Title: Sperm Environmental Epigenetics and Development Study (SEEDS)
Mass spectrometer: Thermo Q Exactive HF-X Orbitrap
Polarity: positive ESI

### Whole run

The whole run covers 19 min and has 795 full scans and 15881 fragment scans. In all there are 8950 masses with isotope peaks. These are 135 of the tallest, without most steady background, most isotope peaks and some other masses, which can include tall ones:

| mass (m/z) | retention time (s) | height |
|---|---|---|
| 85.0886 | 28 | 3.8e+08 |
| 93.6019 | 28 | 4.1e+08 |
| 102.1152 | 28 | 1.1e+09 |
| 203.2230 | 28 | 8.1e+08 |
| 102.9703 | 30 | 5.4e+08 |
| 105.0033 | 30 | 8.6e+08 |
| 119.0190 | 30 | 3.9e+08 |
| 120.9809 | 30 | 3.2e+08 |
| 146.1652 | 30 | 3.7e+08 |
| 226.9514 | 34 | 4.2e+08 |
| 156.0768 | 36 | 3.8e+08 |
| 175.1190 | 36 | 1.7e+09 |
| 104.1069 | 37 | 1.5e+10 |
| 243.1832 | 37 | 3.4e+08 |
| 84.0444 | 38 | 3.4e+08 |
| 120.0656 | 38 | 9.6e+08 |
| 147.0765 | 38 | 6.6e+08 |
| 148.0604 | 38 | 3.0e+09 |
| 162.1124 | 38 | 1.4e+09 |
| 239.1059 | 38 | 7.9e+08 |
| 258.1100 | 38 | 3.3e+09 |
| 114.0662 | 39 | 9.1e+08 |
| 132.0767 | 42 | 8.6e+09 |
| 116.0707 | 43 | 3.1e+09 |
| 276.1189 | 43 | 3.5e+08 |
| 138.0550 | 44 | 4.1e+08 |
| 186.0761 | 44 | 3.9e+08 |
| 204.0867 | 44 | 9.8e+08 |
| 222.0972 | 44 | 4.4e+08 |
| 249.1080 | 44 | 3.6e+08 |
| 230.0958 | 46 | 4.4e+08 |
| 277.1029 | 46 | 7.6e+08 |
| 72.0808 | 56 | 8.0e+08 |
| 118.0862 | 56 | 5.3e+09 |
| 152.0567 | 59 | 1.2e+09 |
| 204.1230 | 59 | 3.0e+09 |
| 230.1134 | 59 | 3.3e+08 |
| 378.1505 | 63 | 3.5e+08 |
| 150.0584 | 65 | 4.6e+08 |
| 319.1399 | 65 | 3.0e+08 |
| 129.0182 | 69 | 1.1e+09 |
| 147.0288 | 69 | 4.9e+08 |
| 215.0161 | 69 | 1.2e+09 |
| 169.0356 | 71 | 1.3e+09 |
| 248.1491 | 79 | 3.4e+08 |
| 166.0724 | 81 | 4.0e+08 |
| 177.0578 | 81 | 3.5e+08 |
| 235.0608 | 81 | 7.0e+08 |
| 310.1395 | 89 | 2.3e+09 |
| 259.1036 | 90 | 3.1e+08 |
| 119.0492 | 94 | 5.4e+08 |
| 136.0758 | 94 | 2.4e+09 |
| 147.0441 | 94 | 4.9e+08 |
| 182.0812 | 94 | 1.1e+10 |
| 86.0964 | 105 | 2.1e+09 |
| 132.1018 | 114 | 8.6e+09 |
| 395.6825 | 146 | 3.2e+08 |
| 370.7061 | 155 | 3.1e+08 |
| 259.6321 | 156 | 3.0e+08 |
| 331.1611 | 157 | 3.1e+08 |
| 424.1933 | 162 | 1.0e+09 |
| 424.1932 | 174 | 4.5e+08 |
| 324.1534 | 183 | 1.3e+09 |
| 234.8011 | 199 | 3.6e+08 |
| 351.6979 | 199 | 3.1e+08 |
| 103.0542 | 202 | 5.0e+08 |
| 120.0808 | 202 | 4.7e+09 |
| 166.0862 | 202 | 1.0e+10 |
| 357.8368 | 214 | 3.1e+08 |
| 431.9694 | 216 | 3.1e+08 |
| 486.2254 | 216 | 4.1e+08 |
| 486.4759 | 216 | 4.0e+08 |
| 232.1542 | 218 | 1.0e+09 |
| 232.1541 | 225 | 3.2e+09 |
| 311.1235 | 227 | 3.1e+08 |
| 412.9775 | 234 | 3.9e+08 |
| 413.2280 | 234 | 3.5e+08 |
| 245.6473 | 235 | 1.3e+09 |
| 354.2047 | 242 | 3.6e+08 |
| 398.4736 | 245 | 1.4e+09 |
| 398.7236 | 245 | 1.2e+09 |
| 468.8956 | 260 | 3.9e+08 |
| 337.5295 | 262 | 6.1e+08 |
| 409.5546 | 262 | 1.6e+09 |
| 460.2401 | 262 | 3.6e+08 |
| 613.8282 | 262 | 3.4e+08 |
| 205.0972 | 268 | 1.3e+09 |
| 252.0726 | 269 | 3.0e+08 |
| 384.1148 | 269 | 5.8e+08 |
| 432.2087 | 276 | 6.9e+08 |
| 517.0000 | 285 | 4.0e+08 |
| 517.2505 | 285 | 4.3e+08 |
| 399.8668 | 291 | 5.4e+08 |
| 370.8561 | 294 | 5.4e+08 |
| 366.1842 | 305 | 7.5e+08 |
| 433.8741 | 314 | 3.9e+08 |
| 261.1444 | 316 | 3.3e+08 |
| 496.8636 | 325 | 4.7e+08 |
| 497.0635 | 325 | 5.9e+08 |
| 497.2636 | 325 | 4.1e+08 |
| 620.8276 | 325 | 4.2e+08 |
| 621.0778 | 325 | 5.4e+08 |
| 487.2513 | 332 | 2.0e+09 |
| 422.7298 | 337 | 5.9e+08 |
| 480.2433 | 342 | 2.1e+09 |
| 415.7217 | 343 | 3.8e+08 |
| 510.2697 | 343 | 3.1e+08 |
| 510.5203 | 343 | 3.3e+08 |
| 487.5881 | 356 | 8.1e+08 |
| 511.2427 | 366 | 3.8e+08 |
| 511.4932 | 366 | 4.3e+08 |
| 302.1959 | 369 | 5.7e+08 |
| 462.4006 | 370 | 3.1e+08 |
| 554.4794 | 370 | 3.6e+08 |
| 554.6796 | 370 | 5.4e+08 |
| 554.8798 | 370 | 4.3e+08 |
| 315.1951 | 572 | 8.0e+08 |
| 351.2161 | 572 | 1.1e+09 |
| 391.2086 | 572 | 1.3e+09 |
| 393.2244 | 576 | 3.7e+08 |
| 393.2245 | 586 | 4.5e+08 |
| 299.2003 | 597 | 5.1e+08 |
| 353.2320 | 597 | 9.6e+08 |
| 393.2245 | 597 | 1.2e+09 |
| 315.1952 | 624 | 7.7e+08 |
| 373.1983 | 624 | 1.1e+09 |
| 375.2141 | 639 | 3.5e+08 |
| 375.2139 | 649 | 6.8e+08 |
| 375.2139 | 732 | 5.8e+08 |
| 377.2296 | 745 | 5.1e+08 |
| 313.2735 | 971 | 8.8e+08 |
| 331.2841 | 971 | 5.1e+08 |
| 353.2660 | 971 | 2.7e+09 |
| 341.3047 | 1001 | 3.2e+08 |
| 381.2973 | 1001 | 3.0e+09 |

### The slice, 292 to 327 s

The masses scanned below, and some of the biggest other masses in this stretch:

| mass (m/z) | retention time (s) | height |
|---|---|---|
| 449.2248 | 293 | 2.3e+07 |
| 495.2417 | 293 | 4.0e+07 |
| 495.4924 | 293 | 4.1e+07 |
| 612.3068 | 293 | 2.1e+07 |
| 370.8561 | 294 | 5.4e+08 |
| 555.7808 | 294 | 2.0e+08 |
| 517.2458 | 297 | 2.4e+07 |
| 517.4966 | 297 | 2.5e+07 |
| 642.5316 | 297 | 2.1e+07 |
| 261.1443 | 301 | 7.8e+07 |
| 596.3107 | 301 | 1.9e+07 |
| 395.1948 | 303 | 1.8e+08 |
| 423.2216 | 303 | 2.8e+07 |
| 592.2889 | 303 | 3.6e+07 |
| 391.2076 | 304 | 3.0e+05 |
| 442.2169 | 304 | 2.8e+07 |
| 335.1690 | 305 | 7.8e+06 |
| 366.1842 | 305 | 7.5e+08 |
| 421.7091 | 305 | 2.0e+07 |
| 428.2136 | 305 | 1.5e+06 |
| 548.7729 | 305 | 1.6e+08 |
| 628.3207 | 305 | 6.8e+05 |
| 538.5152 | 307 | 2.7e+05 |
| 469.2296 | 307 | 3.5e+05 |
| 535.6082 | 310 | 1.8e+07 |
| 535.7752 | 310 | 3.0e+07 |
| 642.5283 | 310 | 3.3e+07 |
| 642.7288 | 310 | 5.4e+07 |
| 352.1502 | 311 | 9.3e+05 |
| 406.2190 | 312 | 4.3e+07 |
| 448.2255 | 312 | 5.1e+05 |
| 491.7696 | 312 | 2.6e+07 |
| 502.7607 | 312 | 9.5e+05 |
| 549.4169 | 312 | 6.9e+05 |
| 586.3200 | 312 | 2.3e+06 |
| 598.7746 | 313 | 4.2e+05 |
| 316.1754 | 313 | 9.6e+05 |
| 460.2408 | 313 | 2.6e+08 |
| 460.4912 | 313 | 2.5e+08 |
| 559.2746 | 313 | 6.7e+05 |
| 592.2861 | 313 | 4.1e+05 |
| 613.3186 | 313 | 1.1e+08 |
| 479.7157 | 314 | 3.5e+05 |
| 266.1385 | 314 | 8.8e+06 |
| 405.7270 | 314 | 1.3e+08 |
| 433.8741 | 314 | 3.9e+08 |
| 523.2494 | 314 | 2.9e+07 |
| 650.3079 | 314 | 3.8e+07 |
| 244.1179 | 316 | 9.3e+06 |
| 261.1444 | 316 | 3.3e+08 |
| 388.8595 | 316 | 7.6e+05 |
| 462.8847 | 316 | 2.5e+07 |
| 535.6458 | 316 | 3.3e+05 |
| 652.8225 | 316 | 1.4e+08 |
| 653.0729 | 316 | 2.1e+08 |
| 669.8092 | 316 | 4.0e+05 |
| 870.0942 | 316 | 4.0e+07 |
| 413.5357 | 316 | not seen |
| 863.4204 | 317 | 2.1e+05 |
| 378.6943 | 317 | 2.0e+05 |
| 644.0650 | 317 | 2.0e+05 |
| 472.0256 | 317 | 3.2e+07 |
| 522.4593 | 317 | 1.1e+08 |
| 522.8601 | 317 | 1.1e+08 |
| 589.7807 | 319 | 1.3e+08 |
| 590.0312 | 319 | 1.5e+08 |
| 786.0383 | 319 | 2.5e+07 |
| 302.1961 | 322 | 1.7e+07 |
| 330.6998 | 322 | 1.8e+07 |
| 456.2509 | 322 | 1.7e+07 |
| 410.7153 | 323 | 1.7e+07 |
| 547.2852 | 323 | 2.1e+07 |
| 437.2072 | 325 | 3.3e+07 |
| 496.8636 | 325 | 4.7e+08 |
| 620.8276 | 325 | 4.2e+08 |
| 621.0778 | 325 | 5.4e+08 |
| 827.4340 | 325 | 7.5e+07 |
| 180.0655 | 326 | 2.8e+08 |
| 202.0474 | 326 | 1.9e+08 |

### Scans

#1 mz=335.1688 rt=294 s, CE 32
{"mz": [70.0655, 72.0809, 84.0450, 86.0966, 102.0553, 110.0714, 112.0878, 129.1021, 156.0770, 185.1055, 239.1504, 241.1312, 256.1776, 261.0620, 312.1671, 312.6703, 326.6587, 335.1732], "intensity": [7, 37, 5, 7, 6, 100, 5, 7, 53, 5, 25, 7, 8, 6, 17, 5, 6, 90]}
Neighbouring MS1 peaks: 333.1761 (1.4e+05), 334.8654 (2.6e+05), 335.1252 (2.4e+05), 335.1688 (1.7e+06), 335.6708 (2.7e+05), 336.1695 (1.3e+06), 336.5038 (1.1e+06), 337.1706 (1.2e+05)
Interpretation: By mass alone: 156.0770 C6H10N3O2+, 129.1021 C6H13N2O+, 110.0714 C5H8N3+, 102.0553 C4H8NO2+, 86.0966 C5H12N+, 84.0450 C4H6NO+, 72.0809 C4H10N+, 70.0655 C4H8N+. Possible markers: 110.0714 (histidine immonium). No formula scored well. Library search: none.

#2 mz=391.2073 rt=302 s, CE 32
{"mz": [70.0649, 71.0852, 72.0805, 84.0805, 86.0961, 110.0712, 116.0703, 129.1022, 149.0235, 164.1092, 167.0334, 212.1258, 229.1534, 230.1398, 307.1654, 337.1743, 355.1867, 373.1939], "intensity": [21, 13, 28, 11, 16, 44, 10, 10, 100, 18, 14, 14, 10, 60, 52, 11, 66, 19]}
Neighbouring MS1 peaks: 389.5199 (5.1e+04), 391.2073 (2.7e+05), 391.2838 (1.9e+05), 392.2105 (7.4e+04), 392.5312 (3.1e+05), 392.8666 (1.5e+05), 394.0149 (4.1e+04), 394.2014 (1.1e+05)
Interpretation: C17H31N2O8+; most likely C17H30N2O8 as [M+H]+. No structure assigned. This scan alone may not settle the call.
Possible structures for C17H30N2O8 [M+H]+ (probability): CC(C)CC(NCC(=O)C(O)C(O)C(O)CO)C(=O)N1CCCC1C(=O)O (in silico), p=0.13; something else, p=0.87
Assigned peaks: 70.0649: C4H8N+; 71.0852: C5H11+; 72.0805: C4H10N+; 84.0805: C5H10N+; 86.0961: C5H12N+; 116.0703: C5H10NO2+; 129.1022: C6H13N2O+; 149.0235: C8H5O3+; 167.0334: C8H7O4+; 230.1398: C11H20NO4+ (C6H11NO4 lost); 307.1654: C16H23N2O4+; 355.1867: C17H27N2O6+ (2 H2O lost)

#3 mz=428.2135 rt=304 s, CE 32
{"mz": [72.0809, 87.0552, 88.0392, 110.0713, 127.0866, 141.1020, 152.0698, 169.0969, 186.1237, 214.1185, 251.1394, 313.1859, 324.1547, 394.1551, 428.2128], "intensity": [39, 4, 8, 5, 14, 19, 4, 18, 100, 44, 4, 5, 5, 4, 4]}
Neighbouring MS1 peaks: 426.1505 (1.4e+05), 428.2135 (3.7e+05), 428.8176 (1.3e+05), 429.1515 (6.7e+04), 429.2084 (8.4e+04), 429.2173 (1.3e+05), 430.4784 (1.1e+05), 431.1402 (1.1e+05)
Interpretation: Tentative formulas, best first: C18H30N5O7+, score 0.52. If right, neutral C18H29N5O7, [M+H]+. If C18H30N5O7+: fragment formulas: 324.1547 C15H22N3O5+, 214.1185 C9H16N3O3+, 186.1237 C8H16N3O2+, 169.0969 C8H13N2O2+, 141.1020 C7H13N2O+, 127.0866 C6H11N2O+, 110.0713 C5H8N3+, 88.0392 C3H6NO2+, 72.0809 C4H10N+. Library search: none.

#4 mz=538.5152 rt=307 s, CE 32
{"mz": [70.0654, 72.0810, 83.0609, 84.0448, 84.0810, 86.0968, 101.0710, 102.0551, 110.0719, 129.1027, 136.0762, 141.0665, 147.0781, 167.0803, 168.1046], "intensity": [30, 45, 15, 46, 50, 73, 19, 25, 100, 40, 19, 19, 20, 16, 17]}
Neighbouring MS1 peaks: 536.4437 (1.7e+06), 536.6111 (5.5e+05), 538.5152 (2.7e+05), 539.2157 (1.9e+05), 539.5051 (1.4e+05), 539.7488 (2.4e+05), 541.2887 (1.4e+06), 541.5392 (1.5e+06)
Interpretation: By mass alone: 141.0665 C6H9N2O2+, 136.0762 C8H10NO+, 129.1027 C6H13N2O+, 102.0551 C4H8NO2+, 101.0710 C4H9N2O+, 86.0968 C5H12N+, 84.0810 C5H10N+, 84.0448 C4H6NO+, 83.0609 C4H7N2+, 72.0810 C4H10N+, 70.0654 C4H8N+. Possible markers: 136.0762 (tyrosine immonium), 86.0968 (leucine or isoleucine immonium), 84.0810 (lysine or pipecolate immonium). No formula scored well. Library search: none.

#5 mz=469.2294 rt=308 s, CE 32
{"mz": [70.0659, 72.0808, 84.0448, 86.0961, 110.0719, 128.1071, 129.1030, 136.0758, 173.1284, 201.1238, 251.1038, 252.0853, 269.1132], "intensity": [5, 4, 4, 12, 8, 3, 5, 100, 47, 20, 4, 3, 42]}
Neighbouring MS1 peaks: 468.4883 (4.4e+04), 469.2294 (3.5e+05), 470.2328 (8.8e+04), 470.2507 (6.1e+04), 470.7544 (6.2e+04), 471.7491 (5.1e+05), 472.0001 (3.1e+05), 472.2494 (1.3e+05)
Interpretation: C21H33N4O8+; most likely C21H32N4O8 as [M+H]+. No structure assigned. Class: Polypeptides.
Assigned peaks: 70.0659: C4H8N+; 84.0448: C4H6NO+; 86.0961: C5H12N+; 110.0719: C5H8N3+; 129.1030: C6H13N2O+; 136.0758: C8H10NO+; 173.1284: C8H17N2O2+; 201.1238: C9H17N2O3+; 251.1038: C12H15N2O4+; 269.1132: C12H17N2O5+

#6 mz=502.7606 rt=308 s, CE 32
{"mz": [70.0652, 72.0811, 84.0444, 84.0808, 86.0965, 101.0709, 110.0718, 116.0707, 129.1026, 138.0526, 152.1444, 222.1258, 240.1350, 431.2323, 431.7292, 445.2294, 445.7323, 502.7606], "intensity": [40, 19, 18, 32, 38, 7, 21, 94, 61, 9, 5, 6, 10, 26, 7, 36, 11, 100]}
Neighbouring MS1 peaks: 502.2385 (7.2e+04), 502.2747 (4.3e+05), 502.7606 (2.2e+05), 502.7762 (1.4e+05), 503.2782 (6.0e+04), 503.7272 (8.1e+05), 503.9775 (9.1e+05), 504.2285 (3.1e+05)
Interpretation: By mass alone: 129.1026 C6H13N2O+, 116.0707 C5H10NO2+, 110.0718 C5H8N3+, 101.0709 C4H9N2O+, 86.0965 C5H12N+, 84.0808 C5H10N+, 84.0444 C4H6NO+, 72.0811 C4H10N+, 70.0652 C4H8N+. Possible markers: 110.0718 (histidine immonium), 86.0965 (leucine or isoleucine immonium), 84.0808 (lysine or pipecolate immonium). No formula scored well. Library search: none. The spectrum may be mixed.

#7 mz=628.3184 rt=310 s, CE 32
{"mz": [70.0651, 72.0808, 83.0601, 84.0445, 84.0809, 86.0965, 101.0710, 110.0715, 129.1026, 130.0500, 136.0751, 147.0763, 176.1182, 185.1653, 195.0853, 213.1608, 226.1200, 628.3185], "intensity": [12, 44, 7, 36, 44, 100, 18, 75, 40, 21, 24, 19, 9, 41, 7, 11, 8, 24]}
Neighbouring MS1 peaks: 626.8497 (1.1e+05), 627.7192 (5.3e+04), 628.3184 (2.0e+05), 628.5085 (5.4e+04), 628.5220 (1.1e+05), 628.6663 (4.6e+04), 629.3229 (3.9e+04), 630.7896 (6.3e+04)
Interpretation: By mass alone: 147.0763 C5H11N2O3+, 130.0500 C5H8NO3+, 129.1026 C6H13N2O+, 110.0715 C5H8N3+, 101.0710 C4H9N2O+, 86.0965 C5H12N+, 84.0809 C5H10N+, 84.0445 C4H6NO+, 83.0601 C4H7N2+, 72.0808 C4H10N+, 70.0651 C4H8N+. Possible markers: 110.0715 (histidine immonium), 86.0965 (leucine or isoleucine immonium), 84.0809 (lysine or pipecolate immonium). No formula scored well. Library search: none. The spectrum may be mixed.

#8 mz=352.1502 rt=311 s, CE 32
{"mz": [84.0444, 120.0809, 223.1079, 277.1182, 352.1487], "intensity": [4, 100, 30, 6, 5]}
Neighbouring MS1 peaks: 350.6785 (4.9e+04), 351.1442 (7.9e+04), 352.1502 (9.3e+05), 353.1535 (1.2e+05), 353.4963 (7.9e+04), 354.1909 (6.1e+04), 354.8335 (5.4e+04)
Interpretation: Composition C16H22N3O6+; not identified further.
Assigned peaks: 120.0809: C8H10N+; 223.1079: C11H15N2O3+ (C5H7NO3 lost); 277.1182: C14H17N2O4+ (C2H5NO2 lost); 352.1487: C16H22N3O6+ precursor

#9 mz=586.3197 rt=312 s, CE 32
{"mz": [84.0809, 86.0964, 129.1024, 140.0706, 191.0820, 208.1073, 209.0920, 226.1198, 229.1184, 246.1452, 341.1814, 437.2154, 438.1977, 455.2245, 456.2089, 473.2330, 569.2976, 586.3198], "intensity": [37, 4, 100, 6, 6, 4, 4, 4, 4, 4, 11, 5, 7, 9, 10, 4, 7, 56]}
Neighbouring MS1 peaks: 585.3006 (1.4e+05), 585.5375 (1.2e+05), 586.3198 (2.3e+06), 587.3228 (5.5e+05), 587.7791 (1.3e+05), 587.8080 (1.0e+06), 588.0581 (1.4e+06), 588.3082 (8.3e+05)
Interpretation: C25H44N7O9+; most likely C25H43N7O9 as [M+H]+. No structure assigned.
Assigned peaks: 84.0809: C5H10N+; 129.1024: C6H13N2O+; 140.0706: C7H10NO2+; 191.0820: C10H11N2O2+; 246.1452: C10H20N3O4+; 437.2154: C19H29N6O6+ (C6H15NO3 lost); 438.1977: C19H28N5O7+ (C6H16N2O2 lost); 455.2245: C19H31N6O7+ (C6H13NO2 lost); 456.2089: C19H30N5O8+ (C6H14N2O lost); 586.3198: C25H44N7O9+ precursor

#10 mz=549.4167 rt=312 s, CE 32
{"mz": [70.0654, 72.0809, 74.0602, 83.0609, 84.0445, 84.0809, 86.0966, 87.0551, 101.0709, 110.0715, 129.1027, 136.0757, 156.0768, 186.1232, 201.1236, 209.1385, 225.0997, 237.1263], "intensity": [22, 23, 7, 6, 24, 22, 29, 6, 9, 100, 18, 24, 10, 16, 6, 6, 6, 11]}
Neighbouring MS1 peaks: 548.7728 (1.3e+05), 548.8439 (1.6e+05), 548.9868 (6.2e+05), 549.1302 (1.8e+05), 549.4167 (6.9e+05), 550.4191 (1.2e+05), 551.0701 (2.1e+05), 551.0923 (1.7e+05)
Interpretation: By mass alone: 156.0768 C6H10N3O2+, 136.0757 C8H10NO+, 129.1027 C6H13N2O+, 110.0715 C5H8N3+, 101.0709 C4H9N2O+, 87.0551 C3H7N2O+, 86.0966 C5H12N+, 84.0809 C5H10N+, 84.0445 C4H6NO+, 83.0609 C4H7N2+, 74.0602 C3H8NO+, 72.0809 C4H10N+, 70.0654 C4H8N+. Possible markers: 136.0757 (tyrosine immonium), 110.0715 (histidine immonium), 86.0966 (leucine or isoleucine immonium). No formula scored well. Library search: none. The spectrum may be mixed.

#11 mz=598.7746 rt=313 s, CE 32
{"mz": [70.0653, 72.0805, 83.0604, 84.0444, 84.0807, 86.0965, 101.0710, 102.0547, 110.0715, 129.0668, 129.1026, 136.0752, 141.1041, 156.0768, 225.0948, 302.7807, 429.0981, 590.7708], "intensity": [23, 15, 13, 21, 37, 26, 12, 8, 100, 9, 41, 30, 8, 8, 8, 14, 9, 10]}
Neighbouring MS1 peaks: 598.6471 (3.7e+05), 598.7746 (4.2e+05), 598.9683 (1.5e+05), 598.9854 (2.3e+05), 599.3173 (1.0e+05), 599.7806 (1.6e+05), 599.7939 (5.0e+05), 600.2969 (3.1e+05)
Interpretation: By mass alone: 156.0768 C6H10N3O2+, 129.1026 C6H13N2O+, 110.0715 C5H8N3+, 102.0547 C4H8NO2+, 101.0710 C4H9N2O+, 86.0965 C5H12N+, 84.0807 C5H10N+, 84.0444 C4H6NO+, 83.0604 C4H7N2+, 72.0805 C4H10N+, 70.0653 C4H8N+. Possible markers: 110.0715 (histidine immonium), 86.0965 (leucine or isoleucine immonium), 84.0807 (lysine or pipecolate immonium). No formula scored well. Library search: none. The spectrum may be mixed.

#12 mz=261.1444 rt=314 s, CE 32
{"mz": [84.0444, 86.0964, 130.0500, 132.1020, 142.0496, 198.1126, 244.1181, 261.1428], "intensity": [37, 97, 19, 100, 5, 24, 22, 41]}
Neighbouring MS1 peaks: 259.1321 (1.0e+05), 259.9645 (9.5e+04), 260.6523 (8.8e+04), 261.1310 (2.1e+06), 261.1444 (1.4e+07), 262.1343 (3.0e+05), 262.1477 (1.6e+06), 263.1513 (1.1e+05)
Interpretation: [M+H]+ of gamma-Glutamylleucine (C11H20N2O5); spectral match. CC(C)CC(N=C(O)CCC(N)C(=O)O)C(=O)O Isomers are not excluded.
Assigned peaks: 84.0444: C4H6NO+ (C7H15NO4 lost); 86.0964: C5H12N+ (C6H9NO5 lost); 130.0500: C5H8NO3+ (C6H13NO2 lost); 132.1020: C6H14NO2+ (C5H7NO3 lost); 142.0496: C6H8NO3+ (C5H13NO2 lost); 198.1126: C10H16NO3+ (CH5NO2 lost); 244.1181: C11H18NO5+ (NH3 lost); 261.1428: C11H21N2O5+ precursor

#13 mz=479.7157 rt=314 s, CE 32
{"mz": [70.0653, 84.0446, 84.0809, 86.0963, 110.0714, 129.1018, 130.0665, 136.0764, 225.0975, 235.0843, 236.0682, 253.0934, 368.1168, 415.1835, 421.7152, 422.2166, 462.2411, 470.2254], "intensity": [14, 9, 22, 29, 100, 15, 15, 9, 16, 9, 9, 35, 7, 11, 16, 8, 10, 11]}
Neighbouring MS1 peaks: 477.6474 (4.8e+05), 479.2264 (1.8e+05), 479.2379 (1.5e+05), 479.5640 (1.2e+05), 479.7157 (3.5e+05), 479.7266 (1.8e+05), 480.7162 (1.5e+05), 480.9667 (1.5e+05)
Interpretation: By mass alone: 110.0714 C5H8N3+, 86.0963 C5H12N+, 84.0809 C5H10N+, 84.0446 C4H6NO+, 70.0653 C4H8N+. Possible markers: 110.0714 (histidine immonium), 86.0963 (leucine or isoleucine immonium), 84.0809 (lysine or pipecolate immonium). No formula scored well. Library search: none. The spectrum may be mixed.

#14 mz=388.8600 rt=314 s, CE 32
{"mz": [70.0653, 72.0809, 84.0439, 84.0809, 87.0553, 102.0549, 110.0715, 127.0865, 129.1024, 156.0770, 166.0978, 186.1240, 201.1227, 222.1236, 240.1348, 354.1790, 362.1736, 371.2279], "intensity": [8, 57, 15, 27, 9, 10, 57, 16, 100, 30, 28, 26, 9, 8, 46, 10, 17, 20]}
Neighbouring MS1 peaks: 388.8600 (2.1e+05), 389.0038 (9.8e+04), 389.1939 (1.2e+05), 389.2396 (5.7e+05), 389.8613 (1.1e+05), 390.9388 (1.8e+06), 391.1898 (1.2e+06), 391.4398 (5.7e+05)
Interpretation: By mass alone: 166.0978 C8H12N3O+, 156.0770 C6H10N3O2+, 129.1024 C6H13N2O+, 127.0865 C6H11N2O+, 110.0715 C5H8N3+, 102.0549 C4H8NO2+, 87.0553 C3H7N2O+, 84.0809 C5H10N+, 84.0439 C4H6NO+, 72.0809 C4H10N+, 70.0653 C4H8N+. Possible markers: 110.0715 (histidine immonium), 84.0809 (lysine or pipecolate immonium). No formula scored well. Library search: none. The spectrum may be mixed.

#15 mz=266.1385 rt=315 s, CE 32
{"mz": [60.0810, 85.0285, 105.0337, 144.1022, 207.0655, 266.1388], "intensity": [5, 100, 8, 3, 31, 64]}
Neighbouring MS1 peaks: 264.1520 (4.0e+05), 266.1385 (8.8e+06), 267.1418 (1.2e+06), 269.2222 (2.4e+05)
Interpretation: [M]+ of Benzoyl-carnitine (C14H20NO4); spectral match. C[N+](C)(C)CC(CC(=O)O)OC(=O)c1ccccc1.
Assigned peaks: 60.0810: C3H10N+ protonated trimethylamine; 85.0285: C4H5O2+ acylcarnitine marker; 105.0337: C7H5O+ benzoyl; 144.1022: C7H14NO2+ (C7H6O2 lost); 207.0655: C11H11O4+ (C3H9N lost); 266.1388: C14H20NO4+ precursor

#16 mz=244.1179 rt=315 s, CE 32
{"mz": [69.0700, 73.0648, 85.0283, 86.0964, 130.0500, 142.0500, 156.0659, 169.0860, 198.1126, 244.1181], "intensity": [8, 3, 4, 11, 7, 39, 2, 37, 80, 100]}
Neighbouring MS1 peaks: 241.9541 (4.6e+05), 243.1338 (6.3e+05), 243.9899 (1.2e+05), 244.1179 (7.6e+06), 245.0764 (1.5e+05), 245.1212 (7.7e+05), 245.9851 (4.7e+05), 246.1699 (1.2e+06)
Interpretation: Elutes with scan 12, and the two masses fit one molecule, C11H20N2O5, as [M+H]+ there and [M+H-NH3]+ here. So this ion is probably C11H18NO5+.
Assigned peaks: 69.0700: C5H9+ (C6H9NO5 lost); 85.0283: C4H5O2+ (C7H13NO3 lost); 86.0964: C5H12N+ (C6H6O5 lost); 130.0500: C5H8NO3+ (C6H10O2 lost); 142.0500: C6H8NO3+ (C5H10O2 lost); 169.0860: C9H13O3+ (C2H5NO2 lost); 198.1126: C10H16NO3+ (CH2O2 lost); 244.1181: C11H18NO5+ precursor

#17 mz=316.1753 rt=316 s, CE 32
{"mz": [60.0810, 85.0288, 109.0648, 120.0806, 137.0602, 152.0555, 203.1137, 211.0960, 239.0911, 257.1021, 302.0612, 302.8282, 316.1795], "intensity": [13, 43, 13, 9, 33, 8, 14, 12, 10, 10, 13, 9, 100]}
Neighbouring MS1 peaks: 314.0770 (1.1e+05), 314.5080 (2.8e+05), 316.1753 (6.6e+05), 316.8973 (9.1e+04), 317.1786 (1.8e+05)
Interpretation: CAR 8:2;O2, C15H25NO6, [M+H]+; acylcarnitine by its class-specific fragments.
Assigned peaks: 60.0810: C3H10N+; 85.0288: C4H5O2+; 109.0648: C7H9O+; 120.0806: C8H10N+ (C7H16O6 lost); 137.0602: C8H9O2+ (C7H17NO4 lost); 152.0555: C4H10NO5+ (C11H16O lost); 211.0960: C11H15O4+ (C4H11NO2 lost); 239.0911: C12H15O5+; 257.1021: C12H17O6+ (C3H9N lost)

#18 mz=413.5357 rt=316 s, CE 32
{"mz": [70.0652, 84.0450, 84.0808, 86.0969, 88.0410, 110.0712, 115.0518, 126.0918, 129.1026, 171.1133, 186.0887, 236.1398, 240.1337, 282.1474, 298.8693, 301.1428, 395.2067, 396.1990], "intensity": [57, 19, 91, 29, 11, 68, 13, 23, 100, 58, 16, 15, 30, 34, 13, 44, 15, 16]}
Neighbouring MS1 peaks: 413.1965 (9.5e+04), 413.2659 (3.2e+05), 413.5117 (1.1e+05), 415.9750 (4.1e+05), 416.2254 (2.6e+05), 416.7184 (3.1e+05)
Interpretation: By mass alone: 171.1133 C8H15N2O2+, 129.1026 C6H13N2O+, 126.0918 C7H12NO+, 110.0712 C5H8N3+, 86.0969 C5H12N+, 84.0808 C5H10N+, 84.0450 C4H6NO+, 70.0652 C4H8N+. Possible markers: 110.0712 (histidine immonium), 86.0969 (leucine or isoleucine immonium), 84.0808 (lysine or pipecolate immonium). No formula scored well. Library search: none.

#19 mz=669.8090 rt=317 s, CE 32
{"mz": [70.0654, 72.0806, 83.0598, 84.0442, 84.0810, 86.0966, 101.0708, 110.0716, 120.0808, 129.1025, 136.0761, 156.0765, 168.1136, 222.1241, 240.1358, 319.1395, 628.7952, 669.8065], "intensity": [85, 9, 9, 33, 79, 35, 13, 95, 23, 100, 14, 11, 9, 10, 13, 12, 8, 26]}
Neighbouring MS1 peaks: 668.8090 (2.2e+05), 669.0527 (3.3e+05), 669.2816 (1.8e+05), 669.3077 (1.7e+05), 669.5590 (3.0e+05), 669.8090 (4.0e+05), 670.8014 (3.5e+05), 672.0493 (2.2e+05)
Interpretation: By mass alone: 168.1136 C8H14N3O+, 156.0765 C6H10N3O2+, 136.0761 C8H10NO+, 129.1025 C6H13N2O+, 120.0808 C8H10N+, 110.0716 C5H8N3+, 101.0708 C4H9N2O+, 86.0966 C5H12N+, 84.0810 C5H10N+, 84.0442 C4H6NO+, 72.0806 C4H10N+, 70.0654 C4H8N+. Possible markers: 120.0808 (phenylalanine immonium), 110.0716 (histidine immonium), 86.0966 (leucine or isoleucine immonium). No formula scored well. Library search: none. The spectrum may be mixed.

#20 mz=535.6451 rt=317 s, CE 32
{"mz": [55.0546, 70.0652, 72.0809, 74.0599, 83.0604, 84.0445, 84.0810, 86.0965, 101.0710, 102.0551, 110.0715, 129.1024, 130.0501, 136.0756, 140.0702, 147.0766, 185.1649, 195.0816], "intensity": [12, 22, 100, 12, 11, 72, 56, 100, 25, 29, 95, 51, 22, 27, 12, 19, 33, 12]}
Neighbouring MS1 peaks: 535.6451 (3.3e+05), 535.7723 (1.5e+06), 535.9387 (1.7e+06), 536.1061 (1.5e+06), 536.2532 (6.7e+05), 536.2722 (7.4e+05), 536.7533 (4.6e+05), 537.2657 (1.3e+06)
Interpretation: By mass alone: 147.0766 C5H11N2O3+, 136.0756 C8H10NO+, 130.0501 C5H8NO3+, 129.1024 C6H13N2O+, 110.0715 C5H8N3+, 102.0551 C4H8NO2+, 101.0710 C4H9N2O+, 86.0965 C5H12N+, 84.0810 C5H10N+, 84.0445 C4H6NO+, 83.0604 C4H7N2+, 74.0599 C3H8NO+, 72.0809 C4H10N+, 70.0652 C4H8N+, 55.0546 C4H7+. Possible markers: 136.0756 (tyrosine immonium), 110.0715 (histidine immonium), 86.0965 (leucine or isoleucine immonium). No formula scored well. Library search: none. The spectrum may be mixed.

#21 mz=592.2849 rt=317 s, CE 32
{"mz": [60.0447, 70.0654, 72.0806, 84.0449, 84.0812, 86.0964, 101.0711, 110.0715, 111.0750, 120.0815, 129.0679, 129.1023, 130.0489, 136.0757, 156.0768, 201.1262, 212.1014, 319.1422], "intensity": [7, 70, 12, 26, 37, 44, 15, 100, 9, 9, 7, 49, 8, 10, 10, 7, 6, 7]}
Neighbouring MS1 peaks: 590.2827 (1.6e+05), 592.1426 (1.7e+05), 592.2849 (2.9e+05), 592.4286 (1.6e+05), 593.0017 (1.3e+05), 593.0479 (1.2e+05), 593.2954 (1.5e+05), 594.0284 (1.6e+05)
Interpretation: By mass alone: 156.0768 C6H10N3O2+, 136.0757 C8H10NO+, 129.1023 C6H13N2O+, 110.0715 C5H8N3+, 101.0711 C4H9N2O+, 86.0964 C5H12N+, 84.0812 C5H10N+, 84.0449 C4H6NO+, 72.0806 C4H10N+, 70.0654 C4H8N+, 60.0447 C2H6NO+. Possible markers: 110.0715 (histidine immonium), 86.0964 (leucine or isoleucine immonium), 84.0812 (lysine or pipecolate immonium). No formula scored well. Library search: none. The spectrum may be mixed.

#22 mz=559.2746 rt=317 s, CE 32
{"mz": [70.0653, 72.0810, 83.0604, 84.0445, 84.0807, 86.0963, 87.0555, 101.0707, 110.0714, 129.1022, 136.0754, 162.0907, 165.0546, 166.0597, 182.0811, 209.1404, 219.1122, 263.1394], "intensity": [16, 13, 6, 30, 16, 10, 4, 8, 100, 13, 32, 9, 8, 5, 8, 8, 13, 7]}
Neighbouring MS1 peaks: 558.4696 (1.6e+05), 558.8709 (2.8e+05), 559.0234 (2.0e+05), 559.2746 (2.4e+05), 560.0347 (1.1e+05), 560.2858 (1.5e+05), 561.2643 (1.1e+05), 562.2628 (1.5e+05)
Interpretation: By mass alone: 136.0754 C8H10NO+, 129.1022 C6H13N2O+, 110.0714 C5H8N3+, 101.0707 C4H9N2O+, 86.0963 C5H12N+, 84.0807 C5H10N+, 84.0445 C4H6NO+, 83.0604 C4H7N2+, 72.0810 C4H10N+, 70.0653 C4H8N+. Possible markers: 136.0754 (tyrosine immonium), 110.0714 (histidine immonium), 84.0807 (lysine or pipecolate immonium). No formula scored well. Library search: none. The spectrum may be mixed.

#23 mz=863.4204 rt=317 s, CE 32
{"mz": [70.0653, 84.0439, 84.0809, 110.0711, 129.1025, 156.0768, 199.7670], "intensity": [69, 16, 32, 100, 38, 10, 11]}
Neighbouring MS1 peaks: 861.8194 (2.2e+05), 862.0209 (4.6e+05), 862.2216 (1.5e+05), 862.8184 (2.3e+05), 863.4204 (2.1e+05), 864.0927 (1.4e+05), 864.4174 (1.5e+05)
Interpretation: By mass alone: 156.0768 C6H10N3O2+, 129.1025 C6H13N2O+, 110.0711 C5H8N3+, 84.0809 C5H10N+, 84.0439 C4H6NO+, 70.0653 C4H8N+. Possible markers: 110.0711 (histidine immonium), 84.0809 (lysine or pipecolate immonium), 84.0439 (glutamate or glutamine fragment). No formula scored well. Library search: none. The spectrum may be mixed.

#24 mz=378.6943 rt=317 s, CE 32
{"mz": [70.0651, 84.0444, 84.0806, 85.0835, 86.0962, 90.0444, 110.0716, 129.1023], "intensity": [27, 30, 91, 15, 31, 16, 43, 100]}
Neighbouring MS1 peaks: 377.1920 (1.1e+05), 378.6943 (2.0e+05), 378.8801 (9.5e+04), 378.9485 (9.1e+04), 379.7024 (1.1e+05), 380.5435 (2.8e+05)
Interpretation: By mass alone: 129.1023 C6H13N2O+, 110.0716 C5H8N3+, 86.0962 C5H12N+, 84.0806 C5H10N+, 84.0444 C4H6NO+, 70.0651 C4H8N+. Possible markers: 110.0716 (histidine immonium), 86.0962 (leucine or isoleucine immonium), 84.0806 (lysine or pipecolate immonium). No formula scored well. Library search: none.

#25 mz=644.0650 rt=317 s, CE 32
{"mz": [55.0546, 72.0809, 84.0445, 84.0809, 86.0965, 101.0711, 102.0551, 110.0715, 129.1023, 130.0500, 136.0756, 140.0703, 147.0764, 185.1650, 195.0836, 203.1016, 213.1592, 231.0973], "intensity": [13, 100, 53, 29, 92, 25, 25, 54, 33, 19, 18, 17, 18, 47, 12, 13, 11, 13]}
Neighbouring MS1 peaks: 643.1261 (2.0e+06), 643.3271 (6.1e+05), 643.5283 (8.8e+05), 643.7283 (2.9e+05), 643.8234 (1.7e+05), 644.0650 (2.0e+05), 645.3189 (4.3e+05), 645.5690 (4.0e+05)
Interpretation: By mass alone: 147.0764 C5H11N2O3+, 140.0703 C7H10NO2+, 136.0756 C8H10NO+, 130.0500 C5H8NO3+, 129.1023 C6H13N2O+, 110.0715 C5H8N3+, 102.0551 C4H8NO2+, 101.0711 C4H9N2O+, 86.0965 C5H12N+, 84.0809 C5H10N+, 84.0445 C4H6NO+, 72.0809 C4H10N+, 55.0546 C4H7+. Possible markers: 136.0756 (tyrosine immonium), 110.0715 (histidine immonium), 86.0965 (leucine or isoleucine immonium). No formula scored well. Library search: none. The spectrum may be mixed.

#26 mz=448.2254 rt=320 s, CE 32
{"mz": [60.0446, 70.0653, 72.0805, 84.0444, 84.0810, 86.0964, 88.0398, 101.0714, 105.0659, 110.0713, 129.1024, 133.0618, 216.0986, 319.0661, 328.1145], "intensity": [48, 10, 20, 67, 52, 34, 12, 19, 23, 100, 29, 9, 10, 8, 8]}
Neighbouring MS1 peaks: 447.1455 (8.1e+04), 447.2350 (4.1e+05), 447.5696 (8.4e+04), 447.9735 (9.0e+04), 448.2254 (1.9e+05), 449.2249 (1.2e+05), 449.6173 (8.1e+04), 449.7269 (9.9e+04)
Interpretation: By mass alone: 129.1024 C6H13N2O+, 110.0713 C5H8N3+, 105.0659 C3H9N2O2+, 101.0714 C4H9N2O+, 88.0398 C3H6NO2+, 86.0964 C5H12N+, 84.0810 C5H10N+, 84.0444 C4H6NO+, 72.0805 C4H10N+, 70.0653 C4H8N+, 60.0446 C2H6NO+. Possible markers: 110.0713 (histidine immonium), 86.0964 (leucine or isoleucine immonium), 84.0810 (lysine or pipecolate immonium). No formula scored well. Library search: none. The spectrum may be mixed.

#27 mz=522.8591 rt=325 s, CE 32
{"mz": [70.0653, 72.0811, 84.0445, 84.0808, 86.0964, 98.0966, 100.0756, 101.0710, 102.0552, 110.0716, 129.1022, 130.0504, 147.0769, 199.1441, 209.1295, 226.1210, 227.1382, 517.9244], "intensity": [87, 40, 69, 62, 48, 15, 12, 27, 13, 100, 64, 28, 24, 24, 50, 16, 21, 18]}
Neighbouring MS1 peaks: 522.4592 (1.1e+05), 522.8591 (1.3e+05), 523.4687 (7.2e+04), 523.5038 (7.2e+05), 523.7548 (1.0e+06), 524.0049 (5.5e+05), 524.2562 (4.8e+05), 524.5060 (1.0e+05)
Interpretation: By mass alone: 147.0769 C5H11N2O3+, 130.0504 C5H8NO3+, 129.1022 C6H13N2O+, 110.0716 C5H8N3+, 102.0552 C4H8NO2+, 101.0710 C4H9N2O+, 100.0756 C5H10NO+, 98.0966 C6H12N+, 86.0964 C5H12N+, 84.0808 C5H10N+, 84.0445 C4H6NO+, 72.0811 C4H10N+, 70.0653 C4H8N+. Possible markers: 110.0716 (histidine immonium), 86.0964 (leucine or isoleucine immonium), 84.0808 (lysine or pipecolate immonium). No formula scored well. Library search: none. The spectrum may be mixed.

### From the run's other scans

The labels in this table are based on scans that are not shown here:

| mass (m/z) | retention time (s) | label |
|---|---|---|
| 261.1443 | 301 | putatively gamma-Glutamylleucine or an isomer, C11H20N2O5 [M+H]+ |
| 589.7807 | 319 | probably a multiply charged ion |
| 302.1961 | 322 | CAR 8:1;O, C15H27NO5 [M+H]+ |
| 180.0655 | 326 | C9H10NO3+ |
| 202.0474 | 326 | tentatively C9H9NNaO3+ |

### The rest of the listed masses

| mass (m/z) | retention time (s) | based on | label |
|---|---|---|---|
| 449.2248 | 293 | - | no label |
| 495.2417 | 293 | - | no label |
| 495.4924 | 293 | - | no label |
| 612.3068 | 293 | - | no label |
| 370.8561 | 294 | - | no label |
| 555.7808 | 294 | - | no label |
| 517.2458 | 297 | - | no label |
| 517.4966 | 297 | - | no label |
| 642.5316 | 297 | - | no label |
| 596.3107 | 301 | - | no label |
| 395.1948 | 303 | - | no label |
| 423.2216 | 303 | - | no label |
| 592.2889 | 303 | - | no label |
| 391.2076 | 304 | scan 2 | probably C17H30N2O8 [M+H]+ |
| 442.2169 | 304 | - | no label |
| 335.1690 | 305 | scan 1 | no label |
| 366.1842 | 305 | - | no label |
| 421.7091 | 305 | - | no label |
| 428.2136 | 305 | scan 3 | no label |
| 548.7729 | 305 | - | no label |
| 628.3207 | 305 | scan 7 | no label |
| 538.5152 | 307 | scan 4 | no label |
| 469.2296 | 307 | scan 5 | probably C21H32N4O8 [M+H]+ |
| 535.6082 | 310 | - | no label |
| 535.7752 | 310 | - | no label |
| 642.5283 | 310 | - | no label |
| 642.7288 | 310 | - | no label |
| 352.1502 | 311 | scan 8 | C16H22N3O6+ |
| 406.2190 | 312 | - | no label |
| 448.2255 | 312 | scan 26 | no label |
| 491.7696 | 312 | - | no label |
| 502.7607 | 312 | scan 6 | no label |
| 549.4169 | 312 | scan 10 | no label |
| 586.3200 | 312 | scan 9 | probably C25H43N7O9 [M+H]+ |
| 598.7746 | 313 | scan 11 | no label |
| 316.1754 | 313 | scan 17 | CAR 8:2;O2, C15H25NO6 [M+H]+ |
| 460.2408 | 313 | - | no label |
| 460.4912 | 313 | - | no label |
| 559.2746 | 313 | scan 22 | no label |
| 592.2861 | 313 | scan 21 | no label |
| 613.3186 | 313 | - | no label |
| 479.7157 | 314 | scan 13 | no label |
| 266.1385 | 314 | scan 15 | putatively Benzoyl-carnitine, C14H20NO4 [M]+ |
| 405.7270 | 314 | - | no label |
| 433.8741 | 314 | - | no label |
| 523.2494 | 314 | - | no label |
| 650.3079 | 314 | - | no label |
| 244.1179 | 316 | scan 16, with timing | probably [M+H-NH3]+ of the molecule that gives 261.1444 (putatively gamma-Glutamylleucine or an isomer) |
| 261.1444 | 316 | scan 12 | putatively gamma-Glutamylleucine or an isomer, C11H20N2O5 [M+H]+ |
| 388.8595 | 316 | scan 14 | no label |
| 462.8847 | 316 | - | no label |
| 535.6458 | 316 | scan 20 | no label |
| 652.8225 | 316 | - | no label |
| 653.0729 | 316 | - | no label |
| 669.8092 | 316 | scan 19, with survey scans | probably an isotope peak of 669.3080 |
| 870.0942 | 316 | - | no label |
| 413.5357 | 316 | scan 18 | no label |
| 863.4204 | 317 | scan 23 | no label |
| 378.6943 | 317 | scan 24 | no label |
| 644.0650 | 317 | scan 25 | no label |
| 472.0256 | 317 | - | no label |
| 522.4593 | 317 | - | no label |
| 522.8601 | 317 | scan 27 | no label |
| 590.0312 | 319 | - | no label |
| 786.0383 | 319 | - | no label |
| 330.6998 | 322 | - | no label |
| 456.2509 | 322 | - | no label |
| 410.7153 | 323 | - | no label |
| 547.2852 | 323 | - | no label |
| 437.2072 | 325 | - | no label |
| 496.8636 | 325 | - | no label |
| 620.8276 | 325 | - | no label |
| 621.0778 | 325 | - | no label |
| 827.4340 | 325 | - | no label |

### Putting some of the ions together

- At 316 s, 2 masses probably come from one molecule, putatively gamma-Glutamylleucine or an isomer (C11H20N2O5): 261.1444 [M+H]+ and 244.1179 [M+H-NH3]+.